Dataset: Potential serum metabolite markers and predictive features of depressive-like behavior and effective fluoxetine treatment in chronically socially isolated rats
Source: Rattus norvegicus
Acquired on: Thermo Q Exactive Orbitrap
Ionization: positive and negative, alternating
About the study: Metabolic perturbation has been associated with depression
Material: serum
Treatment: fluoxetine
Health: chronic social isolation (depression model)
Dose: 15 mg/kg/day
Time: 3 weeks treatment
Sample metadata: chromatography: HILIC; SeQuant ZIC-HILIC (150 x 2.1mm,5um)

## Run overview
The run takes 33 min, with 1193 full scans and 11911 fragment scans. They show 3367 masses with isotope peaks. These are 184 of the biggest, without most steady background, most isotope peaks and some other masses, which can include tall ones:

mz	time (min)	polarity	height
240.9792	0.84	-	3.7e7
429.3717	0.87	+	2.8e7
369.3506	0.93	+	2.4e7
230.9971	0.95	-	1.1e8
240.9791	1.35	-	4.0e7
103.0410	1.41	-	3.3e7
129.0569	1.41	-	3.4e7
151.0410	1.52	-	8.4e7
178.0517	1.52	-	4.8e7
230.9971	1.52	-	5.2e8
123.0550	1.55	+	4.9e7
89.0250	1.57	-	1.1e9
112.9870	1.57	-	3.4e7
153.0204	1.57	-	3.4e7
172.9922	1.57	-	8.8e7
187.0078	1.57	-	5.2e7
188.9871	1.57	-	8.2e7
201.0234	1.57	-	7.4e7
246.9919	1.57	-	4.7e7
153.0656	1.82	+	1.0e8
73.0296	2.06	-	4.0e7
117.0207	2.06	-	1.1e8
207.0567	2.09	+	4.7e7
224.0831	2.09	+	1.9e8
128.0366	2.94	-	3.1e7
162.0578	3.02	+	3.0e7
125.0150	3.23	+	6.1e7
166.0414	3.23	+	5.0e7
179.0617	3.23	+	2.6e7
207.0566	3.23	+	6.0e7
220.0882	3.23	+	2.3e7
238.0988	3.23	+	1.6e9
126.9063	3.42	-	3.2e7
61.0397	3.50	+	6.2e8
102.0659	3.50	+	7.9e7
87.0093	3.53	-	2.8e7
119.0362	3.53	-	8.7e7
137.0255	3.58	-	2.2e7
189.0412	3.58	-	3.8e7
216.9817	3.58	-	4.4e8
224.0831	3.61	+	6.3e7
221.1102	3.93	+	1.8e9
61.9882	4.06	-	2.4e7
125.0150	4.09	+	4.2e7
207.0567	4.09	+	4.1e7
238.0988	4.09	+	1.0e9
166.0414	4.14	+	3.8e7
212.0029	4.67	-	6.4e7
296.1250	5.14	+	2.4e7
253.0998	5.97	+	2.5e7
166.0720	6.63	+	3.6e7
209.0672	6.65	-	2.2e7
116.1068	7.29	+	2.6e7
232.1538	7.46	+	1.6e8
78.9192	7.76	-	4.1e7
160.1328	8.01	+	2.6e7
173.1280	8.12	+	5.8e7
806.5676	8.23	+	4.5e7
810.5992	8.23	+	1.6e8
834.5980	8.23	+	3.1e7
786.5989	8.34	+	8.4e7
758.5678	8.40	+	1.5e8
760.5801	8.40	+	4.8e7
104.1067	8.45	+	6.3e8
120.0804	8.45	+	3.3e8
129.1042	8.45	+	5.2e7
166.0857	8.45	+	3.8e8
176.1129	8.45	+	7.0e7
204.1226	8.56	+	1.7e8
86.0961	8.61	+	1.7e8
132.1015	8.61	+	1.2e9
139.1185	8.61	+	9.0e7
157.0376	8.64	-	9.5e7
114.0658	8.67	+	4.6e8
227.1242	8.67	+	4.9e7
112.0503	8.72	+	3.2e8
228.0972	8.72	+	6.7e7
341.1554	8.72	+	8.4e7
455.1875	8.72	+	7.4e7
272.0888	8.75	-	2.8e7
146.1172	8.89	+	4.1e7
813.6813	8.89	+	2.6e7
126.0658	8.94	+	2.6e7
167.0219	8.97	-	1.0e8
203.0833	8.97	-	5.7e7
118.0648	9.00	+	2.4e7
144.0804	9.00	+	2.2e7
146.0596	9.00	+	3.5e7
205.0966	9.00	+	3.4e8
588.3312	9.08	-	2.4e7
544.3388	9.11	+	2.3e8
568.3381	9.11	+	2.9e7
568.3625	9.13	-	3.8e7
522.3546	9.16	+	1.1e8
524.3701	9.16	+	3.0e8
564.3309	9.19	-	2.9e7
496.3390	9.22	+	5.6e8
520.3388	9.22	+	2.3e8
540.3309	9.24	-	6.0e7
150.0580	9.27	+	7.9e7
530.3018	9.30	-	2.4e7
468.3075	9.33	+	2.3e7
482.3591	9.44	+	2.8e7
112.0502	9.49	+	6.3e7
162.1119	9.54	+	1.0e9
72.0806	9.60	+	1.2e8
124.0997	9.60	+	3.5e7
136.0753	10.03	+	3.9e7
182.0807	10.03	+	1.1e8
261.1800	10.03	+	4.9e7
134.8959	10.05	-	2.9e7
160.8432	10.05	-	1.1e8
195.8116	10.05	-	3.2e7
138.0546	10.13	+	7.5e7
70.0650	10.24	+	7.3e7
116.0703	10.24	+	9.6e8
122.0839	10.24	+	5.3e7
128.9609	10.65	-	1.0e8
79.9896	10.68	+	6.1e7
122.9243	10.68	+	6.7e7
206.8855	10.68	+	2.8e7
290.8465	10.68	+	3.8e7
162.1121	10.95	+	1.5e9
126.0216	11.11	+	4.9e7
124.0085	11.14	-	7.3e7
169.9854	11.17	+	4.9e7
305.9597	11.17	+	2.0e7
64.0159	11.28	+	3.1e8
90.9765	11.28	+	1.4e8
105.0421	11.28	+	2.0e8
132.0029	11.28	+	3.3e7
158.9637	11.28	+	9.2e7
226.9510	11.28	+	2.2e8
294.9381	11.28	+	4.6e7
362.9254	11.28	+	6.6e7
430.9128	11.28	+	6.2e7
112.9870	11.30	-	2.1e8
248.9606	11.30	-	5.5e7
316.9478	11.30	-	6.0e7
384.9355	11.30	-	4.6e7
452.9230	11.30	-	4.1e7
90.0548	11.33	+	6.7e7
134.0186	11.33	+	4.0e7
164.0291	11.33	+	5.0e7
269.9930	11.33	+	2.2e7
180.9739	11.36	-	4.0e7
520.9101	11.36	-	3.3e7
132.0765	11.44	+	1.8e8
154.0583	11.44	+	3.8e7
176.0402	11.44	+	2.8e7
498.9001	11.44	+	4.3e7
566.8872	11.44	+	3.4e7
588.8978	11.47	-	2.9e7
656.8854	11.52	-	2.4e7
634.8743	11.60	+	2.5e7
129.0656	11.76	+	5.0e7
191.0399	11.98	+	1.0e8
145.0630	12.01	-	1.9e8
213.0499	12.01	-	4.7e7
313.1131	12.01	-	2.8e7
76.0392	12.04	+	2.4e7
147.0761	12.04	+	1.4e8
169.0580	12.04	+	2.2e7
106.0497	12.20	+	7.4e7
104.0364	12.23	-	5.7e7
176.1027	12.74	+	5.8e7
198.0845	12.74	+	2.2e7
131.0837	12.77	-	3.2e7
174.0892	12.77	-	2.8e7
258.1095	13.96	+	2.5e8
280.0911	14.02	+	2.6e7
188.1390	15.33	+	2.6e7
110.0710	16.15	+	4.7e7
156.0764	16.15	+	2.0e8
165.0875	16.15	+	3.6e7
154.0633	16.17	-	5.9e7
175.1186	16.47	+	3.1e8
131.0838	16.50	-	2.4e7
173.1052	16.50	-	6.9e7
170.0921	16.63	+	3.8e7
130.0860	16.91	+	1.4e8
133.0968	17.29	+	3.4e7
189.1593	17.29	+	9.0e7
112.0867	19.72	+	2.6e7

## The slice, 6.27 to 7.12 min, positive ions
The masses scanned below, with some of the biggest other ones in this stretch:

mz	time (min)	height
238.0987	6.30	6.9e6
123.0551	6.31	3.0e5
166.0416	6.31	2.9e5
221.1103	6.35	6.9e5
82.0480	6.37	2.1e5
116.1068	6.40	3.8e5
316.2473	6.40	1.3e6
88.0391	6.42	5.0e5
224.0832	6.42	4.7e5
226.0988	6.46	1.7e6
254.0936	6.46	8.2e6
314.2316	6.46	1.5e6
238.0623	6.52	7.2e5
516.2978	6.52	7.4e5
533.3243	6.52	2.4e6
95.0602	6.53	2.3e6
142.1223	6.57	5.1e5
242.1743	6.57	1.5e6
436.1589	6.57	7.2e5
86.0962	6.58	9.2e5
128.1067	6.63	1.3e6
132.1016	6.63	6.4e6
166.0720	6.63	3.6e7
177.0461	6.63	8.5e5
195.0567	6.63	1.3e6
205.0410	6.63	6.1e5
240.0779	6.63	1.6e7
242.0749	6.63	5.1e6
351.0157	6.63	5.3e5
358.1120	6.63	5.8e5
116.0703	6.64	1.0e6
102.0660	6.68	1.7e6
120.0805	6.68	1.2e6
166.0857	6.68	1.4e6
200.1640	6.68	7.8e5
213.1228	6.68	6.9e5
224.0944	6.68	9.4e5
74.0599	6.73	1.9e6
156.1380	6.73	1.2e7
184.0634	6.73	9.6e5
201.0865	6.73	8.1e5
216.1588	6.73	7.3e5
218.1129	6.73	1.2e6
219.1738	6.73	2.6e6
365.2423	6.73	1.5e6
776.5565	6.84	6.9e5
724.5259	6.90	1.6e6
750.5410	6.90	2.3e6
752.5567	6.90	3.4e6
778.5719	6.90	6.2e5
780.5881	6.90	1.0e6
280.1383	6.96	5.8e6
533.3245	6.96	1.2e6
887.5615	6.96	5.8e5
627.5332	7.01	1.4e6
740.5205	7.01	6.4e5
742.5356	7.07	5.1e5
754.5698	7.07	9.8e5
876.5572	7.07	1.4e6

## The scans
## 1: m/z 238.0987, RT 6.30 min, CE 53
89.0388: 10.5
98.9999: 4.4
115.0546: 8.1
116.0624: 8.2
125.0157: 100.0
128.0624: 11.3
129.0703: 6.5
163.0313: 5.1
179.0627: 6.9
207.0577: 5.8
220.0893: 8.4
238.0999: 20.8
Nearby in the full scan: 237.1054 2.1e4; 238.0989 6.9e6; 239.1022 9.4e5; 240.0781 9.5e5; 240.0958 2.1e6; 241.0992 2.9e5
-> Ketamine, C13H16ClNO, [M+H]+, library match (level 2). SMILES CNC1(c2ccccc2Cl)CCCCC1=O. Class: Benzenoids > Benzene and substituted derivatives.
Annotated peaks: 89.0388 C7H5+; 98.9999 C5H4Cl+; 115.0546 C9H7+; 125.0157 C7H6Cl+ chlorobenzyl; 128.0624 C10H8+•; 129.0703 C10H9+; 163.0313 C10H8Cl+ loss of C3H9NO; 238.0999 precursor

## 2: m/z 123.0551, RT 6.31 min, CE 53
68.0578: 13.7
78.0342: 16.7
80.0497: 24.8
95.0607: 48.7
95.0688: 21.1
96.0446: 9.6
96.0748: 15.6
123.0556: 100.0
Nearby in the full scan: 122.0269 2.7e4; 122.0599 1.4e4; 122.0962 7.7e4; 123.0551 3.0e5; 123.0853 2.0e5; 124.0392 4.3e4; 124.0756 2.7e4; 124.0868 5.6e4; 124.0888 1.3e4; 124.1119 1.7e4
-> Ion C6H7N2O+, likely [M+H]+ of C6H6N2O; structure open.
Annotated peaks: 78.0342 C5H4N+ loss of CH3NO; 80.0497 C5H6N+ loss of HNCO; 95.0607 C5H7N2+ loss of CO; 96.0446 C5H6NO+ loss of HCN; 123.0556 precursor
Chance of each structure for C6H6N2O [M+H]+: Nicotinamide, NC(=O)c1cccnc1 0.07; 2-amino-4-iminocyclohexa-2,5-dien-1-one, N=C1C=CC(=O)C(N)=C1 0.06; Isonicotinamide, NC(=O)c1ccncc1 0.06; 4,5-dihydro-1H-pyrrolo[3,4-b]pyrrol-6-one, O=C1NCc2cc[nH]c21 0.03; none of these 0.78

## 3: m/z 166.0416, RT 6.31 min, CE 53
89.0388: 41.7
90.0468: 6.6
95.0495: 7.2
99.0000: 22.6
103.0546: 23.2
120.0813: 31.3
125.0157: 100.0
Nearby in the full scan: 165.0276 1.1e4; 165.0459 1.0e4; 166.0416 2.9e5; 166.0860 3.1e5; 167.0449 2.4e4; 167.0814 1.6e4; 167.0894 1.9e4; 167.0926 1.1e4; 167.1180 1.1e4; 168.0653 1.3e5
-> Ion formula C9H9ClN+; adduct and structure open. Likely class: Benzene and substituted derivatives.
Annotated peaks: 89.0388 C7H5+ loss of C2H4ClN; 99.0000 C5H4Cl+ loss of C4H5N; 103.0546 C8H7+ loss of CH2ClN; 125.0157 C7H6Cl+ loss of C2H3N

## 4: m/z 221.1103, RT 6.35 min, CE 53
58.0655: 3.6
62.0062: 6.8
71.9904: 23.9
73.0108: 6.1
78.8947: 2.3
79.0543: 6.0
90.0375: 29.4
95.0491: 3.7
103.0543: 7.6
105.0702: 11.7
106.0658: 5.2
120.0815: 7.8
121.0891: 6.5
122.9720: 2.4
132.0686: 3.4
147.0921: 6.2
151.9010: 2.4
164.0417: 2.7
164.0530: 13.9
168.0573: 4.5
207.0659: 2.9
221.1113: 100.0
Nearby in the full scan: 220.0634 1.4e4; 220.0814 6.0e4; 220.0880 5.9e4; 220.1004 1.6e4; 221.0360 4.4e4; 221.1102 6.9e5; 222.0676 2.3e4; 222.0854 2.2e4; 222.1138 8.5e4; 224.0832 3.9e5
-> [M+H]+ of C12H16N2S: Xylazine, Cc1cccc(C)c1NC1=NCCCS1, or an isomer much like it. Likely class: Benzene and substituted derivatives.
Annotated peaks: 58.0655 C3H8N+; 62.0062 CH4NS+; 71.9904 C2H2NS+; 73.0108 C3H5S+; 79.0543 C6H7+; 90.0375 C3H8NS+; 103.0543 C8H7+; 105.0702 C8H9+; 106.0658 C7H8N+; 120.0815 C8H10N+; 121.0891 C8H11N+•; 132.0686 C8H8N2+•; 147.0921 C9H11N2+ loss of C3H6S; 164.0530 C9H10NS+ loss of C3H7N; 221.1113 precursor
Chance of each structure for C12H16N2S [M+H]+: Xylazine, Cc1cccc(C)c1NC1=NCCCS1 0.49; none of these 0.51

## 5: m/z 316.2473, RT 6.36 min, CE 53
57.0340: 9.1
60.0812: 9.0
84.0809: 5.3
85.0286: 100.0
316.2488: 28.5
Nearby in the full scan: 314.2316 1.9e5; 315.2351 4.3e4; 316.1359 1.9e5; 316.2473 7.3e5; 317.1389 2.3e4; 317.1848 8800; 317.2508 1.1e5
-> CAR 10:0, C17H33NO4, [M+H]+ (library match). Class: acylcarnitine.
Annotated peaks: 57.0340 C3H5O+; 60.0812 C3H10N+; 84.0809 C5H10N+; 85.0286 C4H5O2+; 316.2488 precursor

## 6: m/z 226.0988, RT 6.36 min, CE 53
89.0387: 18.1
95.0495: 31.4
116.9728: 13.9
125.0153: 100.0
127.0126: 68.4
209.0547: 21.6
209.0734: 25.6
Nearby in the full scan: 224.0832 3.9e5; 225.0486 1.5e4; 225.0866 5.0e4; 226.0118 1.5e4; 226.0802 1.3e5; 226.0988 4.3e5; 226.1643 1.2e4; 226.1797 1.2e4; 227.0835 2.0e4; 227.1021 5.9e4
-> Ion formula C12H17ClNO+; adduct and structure open.
Annotated peaks: 89.0387 C7H5+; 95.0495 C6H7O+; 125.0153 C7H6Cl+; 209.0734 C12H14ClO+ loss of NH3

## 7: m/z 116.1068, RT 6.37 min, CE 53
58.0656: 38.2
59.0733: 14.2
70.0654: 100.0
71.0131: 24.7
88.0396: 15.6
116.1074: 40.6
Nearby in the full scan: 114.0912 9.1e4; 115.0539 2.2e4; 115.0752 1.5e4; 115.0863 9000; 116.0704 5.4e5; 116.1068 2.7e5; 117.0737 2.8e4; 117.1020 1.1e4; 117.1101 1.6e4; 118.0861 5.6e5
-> Ion formula C6H14NO+; adduct and structure open.
Annotated peaks: 58.0656 C3H8N+ loss of C3H6O; 70.0654 C4H8N+ loss of C2H6O; 116.1074 precursor
Chance of each structure for C6H14NO [M]+: Acetonyltrimethylammonium, CC(=O)C[N+](C)(C)C 0.34; none of these 0.66

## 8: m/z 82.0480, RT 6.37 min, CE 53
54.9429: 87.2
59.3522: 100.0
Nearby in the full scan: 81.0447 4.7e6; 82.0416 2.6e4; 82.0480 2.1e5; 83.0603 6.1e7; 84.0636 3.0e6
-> Ion formula C4H5N2+; adduct and structure open. The selected precursor is its M+1 isotope peak.

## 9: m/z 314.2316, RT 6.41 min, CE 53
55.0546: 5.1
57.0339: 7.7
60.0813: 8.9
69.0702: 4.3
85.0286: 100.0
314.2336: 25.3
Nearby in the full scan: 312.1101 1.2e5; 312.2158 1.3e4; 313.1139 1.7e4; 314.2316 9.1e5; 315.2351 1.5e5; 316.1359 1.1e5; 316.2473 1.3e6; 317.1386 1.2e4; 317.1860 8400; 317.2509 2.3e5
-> Ion formula C17H32NO4+; adduct and structure open. Likely class: Fatty Acyls.
Annotated peaks: 55.0546 C4H7+; 57.0339 C3H5O+; 60.0813 C3H10N+; 69.0702 C5H9+; 85.0286 C4H5O2+; 314.2336 precursor

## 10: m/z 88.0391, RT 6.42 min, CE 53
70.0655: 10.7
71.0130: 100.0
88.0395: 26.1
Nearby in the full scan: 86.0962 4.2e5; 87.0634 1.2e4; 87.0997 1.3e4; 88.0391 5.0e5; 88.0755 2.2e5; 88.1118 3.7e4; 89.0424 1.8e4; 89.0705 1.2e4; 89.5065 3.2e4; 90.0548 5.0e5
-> Ion formula C3H6NO2+; adduct and structure open.
Annotated peaks: 71.0130 C3H3O2+ loss of NH3; 88.0395 precursor

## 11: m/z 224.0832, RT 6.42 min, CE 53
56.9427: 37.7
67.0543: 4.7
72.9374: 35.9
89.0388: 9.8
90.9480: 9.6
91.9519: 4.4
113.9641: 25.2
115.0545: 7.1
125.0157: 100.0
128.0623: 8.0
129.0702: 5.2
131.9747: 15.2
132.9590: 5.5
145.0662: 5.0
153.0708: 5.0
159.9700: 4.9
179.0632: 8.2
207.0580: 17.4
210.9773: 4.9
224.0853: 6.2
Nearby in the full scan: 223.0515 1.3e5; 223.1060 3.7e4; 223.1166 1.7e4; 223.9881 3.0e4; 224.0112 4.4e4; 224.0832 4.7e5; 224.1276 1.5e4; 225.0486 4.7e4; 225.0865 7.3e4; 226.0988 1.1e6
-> Ion formula C12H15ClNO+; adduct and structure open. Likely class: Benzene and substituted derivatives.
Annotated peaks: 67.0543 C5H7+; 89.0388 C7H5+; 115.0545 C9H7+; 125.0157 C7H6Cl+ loss of C5H9NO; 129.0702 C10H9+ loss of C2H6ClNO; 179.0632 C11H12Cl+ loss of CH3NO; 207.0580 C12H12ClO+ loss of NH3; 224.0853 precursor

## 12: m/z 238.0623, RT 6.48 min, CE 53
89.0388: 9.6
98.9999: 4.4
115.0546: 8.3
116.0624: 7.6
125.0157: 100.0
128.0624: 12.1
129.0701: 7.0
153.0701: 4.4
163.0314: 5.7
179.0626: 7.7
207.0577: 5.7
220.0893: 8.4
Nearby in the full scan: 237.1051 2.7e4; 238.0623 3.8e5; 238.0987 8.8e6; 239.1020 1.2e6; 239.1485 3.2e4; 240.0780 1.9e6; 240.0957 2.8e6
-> Ion formula C12H13ClNO2+; adduct and structure open. Likely class: Benzene and substituted derivatives.
Annotated peaks: 89.0388 C7H5+; 98.9999 C5H4Cl+; 115.0546 C9H7+; 125.0157 C7H6Cl+; 128.0624 C10H8+•; 129.0701 C10H9+; 153.0701 C12H9+; 163.0314 C10H8Cl+ loss of C2H5NO2; 179.0626 C11H12Cl+ loss of CHNO2

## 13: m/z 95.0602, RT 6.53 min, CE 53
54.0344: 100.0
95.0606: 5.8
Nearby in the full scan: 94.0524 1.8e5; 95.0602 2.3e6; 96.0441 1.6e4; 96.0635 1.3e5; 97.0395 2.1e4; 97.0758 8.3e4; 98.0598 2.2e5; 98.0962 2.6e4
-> Ion formula C5H7N2+; adduct and structure open.
Annotated peaks: 54.0344 C3H4N+ loss of C2H3N; 95.0606 precursor

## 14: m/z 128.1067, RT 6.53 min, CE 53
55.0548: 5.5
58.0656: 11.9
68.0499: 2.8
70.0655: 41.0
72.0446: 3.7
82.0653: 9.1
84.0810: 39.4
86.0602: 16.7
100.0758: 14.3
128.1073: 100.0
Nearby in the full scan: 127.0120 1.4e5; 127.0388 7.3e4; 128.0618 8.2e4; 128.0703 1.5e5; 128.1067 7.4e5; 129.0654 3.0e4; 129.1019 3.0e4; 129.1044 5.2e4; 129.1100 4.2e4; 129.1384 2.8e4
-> Ion formula C7H14NO+; adduct and structure open.
Annotated peaks: 55.0548 C4H7+ loss of C3H7NO; 58.0656 C3H8N+ loss of C4H6O; 68.0499 C4H6N+ loss of C3H8O; 70.0655 C4H8N+ loss of C3H6O; 72.0446 C3H6NO+ loss of C4H8; 82.0653 C5H8N+ loss of C2H6O; 84.0810 C5H10N+ loss of C2H4O; 86.0602 C4H8NO+ loss of C3H6; 100.0758 C5H10NO+ loss of C2H4; 128.1073 precursor

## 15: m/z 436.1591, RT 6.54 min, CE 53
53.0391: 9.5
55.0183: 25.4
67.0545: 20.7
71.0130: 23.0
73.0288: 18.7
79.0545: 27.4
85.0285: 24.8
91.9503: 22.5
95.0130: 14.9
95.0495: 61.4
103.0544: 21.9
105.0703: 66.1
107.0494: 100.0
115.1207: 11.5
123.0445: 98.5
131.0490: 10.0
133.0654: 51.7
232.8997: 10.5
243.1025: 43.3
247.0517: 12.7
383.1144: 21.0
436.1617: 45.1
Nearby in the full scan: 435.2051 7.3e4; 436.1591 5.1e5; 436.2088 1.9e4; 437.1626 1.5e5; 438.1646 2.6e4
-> Ion C21H26NO9+, likely [M+NH4]+ of C21H22O9; structure open. Likely class: Isoflavonoids.
Annotated peaks: 53.0391 C4H5+; 55.0183 C3H3O+; 67.0545 C5H7+; 71.0130 C3H3O2+; 73.0288 C3H5O2+; 79.0545 C6H7+; 85.0285 C4H5O2+; 95.0130 C5H3O2+; 95.0495 C6H7O+; 103.0544 C8H7+; 105.0703 C8H9+; 107.0494 C7H7O+; 123.0445 C7H7O2+; 131.0490 C9H7O+; 133.0654 C9H9O+; 243.1025 C15H15O3+; 383.1144 C21H19O7+ loss of 2 H2O + NH3; 436.1617 precursor
Chance of each structure for C21H22O9 [M+NH4]+: Equol 7-O-glucuronide, O=C(O)C1OC(Oc2ccc3c(c2)OCC(c2ccc(O)cc2)C3)C(O)C(O)C1O 0.33; Equol 4'-O-glucuronide, O=C(O)C1OC(Oc2ccc(C3COc4cc(O)ccc4C3)cc2)C(O)C(O)C1O 0.06; none of these 0.61

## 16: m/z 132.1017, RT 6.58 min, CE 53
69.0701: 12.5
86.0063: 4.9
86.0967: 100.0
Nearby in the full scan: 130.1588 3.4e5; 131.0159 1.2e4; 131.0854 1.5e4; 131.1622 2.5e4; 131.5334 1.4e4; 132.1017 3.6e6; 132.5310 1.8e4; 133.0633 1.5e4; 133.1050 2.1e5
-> Ion formula C6H14NO2+; adduct and structure open. Likely class: Carboxylic acids and derivatives.
Annotated peaks: 69.0701 C5H9+ loss of CH5NO2; 86.0967 C5H12N+ loss of CH2O2

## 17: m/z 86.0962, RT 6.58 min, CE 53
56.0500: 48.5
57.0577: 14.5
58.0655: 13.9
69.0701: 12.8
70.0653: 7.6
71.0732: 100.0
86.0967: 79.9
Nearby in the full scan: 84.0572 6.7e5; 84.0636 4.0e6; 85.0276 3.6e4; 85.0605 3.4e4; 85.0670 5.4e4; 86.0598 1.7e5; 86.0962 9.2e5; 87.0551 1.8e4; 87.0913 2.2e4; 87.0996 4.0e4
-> Ion formula C5H12N+; adduct and structure open. Likely class: Organonitrogen compounds. Possibly formed in the source.
Annotated peaks: 56.0500 C3H6N+ loss of C2H6; 58.0655 C3H8N+ loss of C2H4; 69.0701 C5H9+ loss of NH3; 70.0653 C4H8N+ loss of CH4; 86.0967 precursor

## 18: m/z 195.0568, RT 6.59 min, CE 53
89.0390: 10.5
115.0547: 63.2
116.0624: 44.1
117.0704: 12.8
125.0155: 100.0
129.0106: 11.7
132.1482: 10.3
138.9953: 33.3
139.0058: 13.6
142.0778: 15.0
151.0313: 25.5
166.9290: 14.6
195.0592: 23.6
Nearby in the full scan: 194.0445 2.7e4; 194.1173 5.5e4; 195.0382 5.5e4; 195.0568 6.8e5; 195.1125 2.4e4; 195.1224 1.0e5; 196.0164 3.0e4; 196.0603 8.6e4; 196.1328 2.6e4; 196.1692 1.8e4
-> Ion formula C11H12ClO+; adduct and structure open.
Annotated peaks: 89.0390 C7H5+; 115.0547 C9H7+ loss of C2H5ClO; 116.0624 C9H8+•; 117.0704 C9H9+ loss of C2H3ClO; 125.0155 C7H6Cl+ loss of C4H6O; 129.0106 C6H6ClO+ loss of C5H6; 138.9953 C7H4ClO+ loss of C4H8; 142.0778 C11H10+•; 151.0313 C9H8Cl+ loss of C2H4O; 195.0592 precursor

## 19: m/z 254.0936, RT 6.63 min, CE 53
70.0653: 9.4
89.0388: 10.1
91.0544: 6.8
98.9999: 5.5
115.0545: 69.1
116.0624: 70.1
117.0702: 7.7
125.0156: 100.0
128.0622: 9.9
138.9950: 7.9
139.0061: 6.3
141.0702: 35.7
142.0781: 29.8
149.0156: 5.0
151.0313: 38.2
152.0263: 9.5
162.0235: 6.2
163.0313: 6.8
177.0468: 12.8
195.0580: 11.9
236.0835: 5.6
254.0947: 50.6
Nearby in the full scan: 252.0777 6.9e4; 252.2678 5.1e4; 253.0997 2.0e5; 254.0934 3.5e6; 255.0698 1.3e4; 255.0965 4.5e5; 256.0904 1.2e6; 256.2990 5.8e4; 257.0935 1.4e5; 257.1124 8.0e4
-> Ion formula C13H17ClNO2+; adduct and structure open.
Annotated peaks: 70.0653 C4H8N+; 89.0388 C7H5+; 91.0544 C7H7+; 98.9999 C5H4Cl+; 115.0545 C9H7+; 116.0624 C9H8+•; 117.0702 C9H9+; 125.0156 C7H6Cl+; 138.9950 C7H4ClO+; 141.0702 C11H9+; 142.0781 C11H10+•; 149.0156 C9H6Cl+; 151.0313 C9H8Cl+; 152.0263 C8H7ClN+; 163.0313 C10H8Cl+ loss of C3H9NO2; 177.0468 C11H10Cl+ loss of C2H7NO2; 195.0580 C11H12ClO+ loss of C2H5NO; 236.0835 C13H15ClNO+ loss of H2O; 254.0947 precursor

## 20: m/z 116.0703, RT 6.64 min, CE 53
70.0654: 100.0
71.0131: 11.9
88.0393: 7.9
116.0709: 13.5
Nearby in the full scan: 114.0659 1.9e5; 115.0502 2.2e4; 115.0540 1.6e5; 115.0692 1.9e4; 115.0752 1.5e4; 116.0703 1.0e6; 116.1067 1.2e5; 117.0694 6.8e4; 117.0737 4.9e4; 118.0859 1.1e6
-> Ion C5H10NO2+, likely [M+H]+ of C5H9NO2; structure open. Likely class: Carboxylic acids and derivatives.
Annotated peaks: 70.0654 C4H8N+ loss of CH2O2; 71.0131 C3H3O2+ loss of C2H7N; 88.0393 C3H6NO2+ loss of C2H4; 116.0709 precursor
Chance of each structure for C5H9NO2 [M+H]+: Proline, O=C(O)C1CCCN1 0.41; none of these 0.59

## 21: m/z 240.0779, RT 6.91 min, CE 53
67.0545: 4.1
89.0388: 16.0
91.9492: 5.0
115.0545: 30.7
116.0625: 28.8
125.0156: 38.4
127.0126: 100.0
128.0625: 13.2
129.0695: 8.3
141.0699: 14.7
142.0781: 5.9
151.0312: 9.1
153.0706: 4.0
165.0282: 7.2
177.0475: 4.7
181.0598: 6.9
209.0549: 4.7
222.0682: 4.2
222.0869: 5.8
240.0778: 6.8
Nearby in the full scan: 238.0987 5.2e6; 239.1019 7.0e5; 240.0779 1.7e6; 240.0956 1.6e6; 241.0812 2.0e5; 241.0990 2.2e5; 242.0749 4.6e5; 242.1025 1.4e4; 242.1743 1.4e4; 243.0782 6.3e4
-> Ion formula C12H15ClNO2+; adduct and structure open.
Annotated peaks: 67.0545 C5H7+; 89.0388 C7H5+; 115.0545 C9H7+; 116.0625 C9H8+•; 125.0156 C7H6Cl+; 128.0625 C10H8+•; 129.0695 C10H9+; 141.0699 C11H9+; 151.0312 C9H8Cl+ loss of C3H7NO2; 153.0706 C12H9+; 177.0475 C11H10Cl+ loss of CH5NO2; 222.0682 C12H13ClNO+ loss of H2O; 240.0778 precursor

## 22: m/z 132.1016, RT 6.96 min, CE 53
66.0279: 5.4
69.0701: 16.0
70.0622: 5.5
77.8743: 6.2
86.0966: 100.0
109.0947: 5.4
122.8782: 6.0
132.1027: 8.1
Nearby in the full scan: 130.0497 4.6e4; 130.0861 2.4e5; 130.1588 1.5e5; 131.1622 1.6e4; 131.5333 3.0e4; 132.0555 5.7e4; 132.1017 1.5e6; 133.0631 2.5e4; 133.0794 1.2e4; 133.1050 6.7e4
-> Ion C6H14NO2+, likely [M+H]+ of C6H13NO2; structure open. Likely class: Carboxylic acids and derivatives.
Annotated peaks: 69.0701 C5H9+ loss of CH5NO2; 86.0966 C5H12N+ loss of CH2O2; 132.1027 precursor

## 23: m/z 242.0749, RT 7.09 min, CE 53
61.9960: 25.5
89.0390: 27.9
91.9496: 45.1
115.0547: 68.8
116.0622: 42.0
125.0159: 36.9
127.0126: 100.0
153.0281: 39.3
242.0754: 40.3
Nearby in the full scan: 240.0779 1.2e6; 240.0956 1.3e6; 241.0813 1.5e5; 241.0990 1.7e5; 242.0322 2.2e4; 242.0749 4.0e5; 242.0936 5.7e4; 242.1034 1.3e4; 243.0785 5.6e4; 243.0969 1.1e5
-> Ion formula C12H15ClNO2+; adduct and structure open. The selected precursor is its M+2 isotope peak.

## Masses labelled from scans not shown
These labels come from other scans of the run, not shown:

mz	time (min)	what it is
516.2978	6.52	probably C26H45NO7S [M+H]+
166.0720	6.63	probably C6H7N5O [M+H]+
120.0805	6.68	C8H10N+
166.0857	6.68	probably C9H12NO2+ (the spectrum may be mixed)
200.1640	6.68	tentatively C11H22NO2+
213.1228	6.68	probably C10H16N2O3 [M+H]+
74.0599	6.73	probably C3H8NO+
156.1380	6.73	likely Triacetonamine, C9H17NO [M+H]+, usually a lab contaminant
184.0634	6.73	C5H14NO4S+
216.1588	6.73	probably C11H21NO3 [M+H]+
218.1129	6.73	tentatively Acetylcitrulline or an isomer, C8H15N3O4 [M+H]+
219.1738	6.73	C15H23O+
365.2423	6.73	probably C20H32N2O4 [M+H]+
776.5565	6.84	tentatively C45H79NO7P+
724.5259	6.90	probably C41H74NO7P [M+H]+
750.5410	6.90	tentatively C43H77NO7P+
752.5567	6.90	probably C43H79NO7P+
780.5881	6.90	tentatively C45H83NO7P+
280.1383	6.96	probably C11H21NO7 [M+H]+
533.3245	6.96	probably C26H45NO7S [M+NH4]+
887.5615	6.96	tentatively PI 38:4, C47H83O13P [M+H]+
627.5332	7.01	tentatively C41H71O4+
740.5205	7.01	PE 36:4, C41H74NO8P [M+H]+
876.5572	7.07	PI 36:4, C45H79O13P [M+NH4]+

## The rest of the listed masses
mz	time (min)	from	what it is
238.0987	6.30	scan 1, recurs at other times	putatively Ketamine, C13H16ClNO [M+H]+ (perhaps background, or a peak's tail)
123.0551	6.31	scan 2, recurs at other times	probably C6H6N2O [M+H]+ (perhaps background, or a peak's tail)
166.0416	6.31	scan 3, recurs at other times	C9H9ClN+ (perhaps background, or a peak's tail)
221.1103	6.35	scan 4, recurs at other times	Xylazine or an isomer, C12H16N2S [M+H]+ (perhaps background, or a peak's tail)
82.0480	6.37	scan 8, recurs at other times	perhaps an isotope peak of C4H5N2+ (perhaps background, or a peak's tail)
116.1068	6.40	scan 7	C6H14NO+
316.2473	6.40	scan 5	putatively CAR 10:0, C17H33NO4 [M+H]+
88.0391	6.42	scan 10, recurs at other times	C3H6NO2+ (perhaps background, or a peak's tail)
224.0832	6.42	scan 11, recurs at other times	C12H15ClNO+ (perhaps background, or a peak's tail)
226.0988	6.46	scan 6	C12H17ClNO+
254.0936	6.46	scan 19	C13H17ClNO2+
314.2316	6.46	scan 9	C17H32NO4+
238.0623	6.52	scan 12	C12H13ClNO2+
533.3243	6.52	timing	probably [M+NH4]+ of the molecule that gives 516.2978 (C26H45NO7S)
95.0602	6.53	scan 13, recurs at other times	C5H7N2+ (perhaps background, or a peak's tail)
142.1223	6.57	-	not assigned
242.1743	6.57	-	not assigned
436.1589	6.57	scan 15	probably C21H22O9 [M+NH4]+
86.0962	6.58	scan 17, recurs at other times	C5H12N+ (perhaps background, or a peak's tail)
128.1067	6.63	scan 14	C7H14NO+
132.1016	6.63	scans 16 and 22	probably C6H13NO2 [M+H]+
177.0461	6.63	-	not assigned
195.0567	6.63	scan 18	C11H12ClO+
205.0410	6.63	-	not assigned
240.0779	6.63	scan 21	C12H15ClNO2+
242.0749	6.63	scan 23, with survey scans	probably an isotope peak of 240.0779
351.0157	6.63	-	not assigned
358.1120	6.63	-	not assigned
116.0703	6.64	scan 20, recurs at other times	probably C5H9NO2 [M+H]+ (perhaps background, or a peak's tail)
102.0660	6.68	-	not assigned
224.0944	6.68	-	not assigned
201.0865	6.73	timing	probably [M+H-NH3]+ of the molecule that gives 218.1129 (tentatively Acetylcitrulline or an isomer)
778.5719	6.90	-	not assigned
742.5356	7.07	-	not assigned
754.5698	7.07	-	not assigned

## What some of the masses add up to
- At 6.52 min, 2 masses probably come from one molecule, C26H45NO7S: 516.2978 [M+H]+ and 533.3243 [M+NH4]+.
- At 6.73 min, 2 masses probably come from one molecule, tentatively Acetylcitrulline or an isomer (C8H15N3O4): 218.1129 [M+H]+ and 201.0865 [M+H-NH3]+.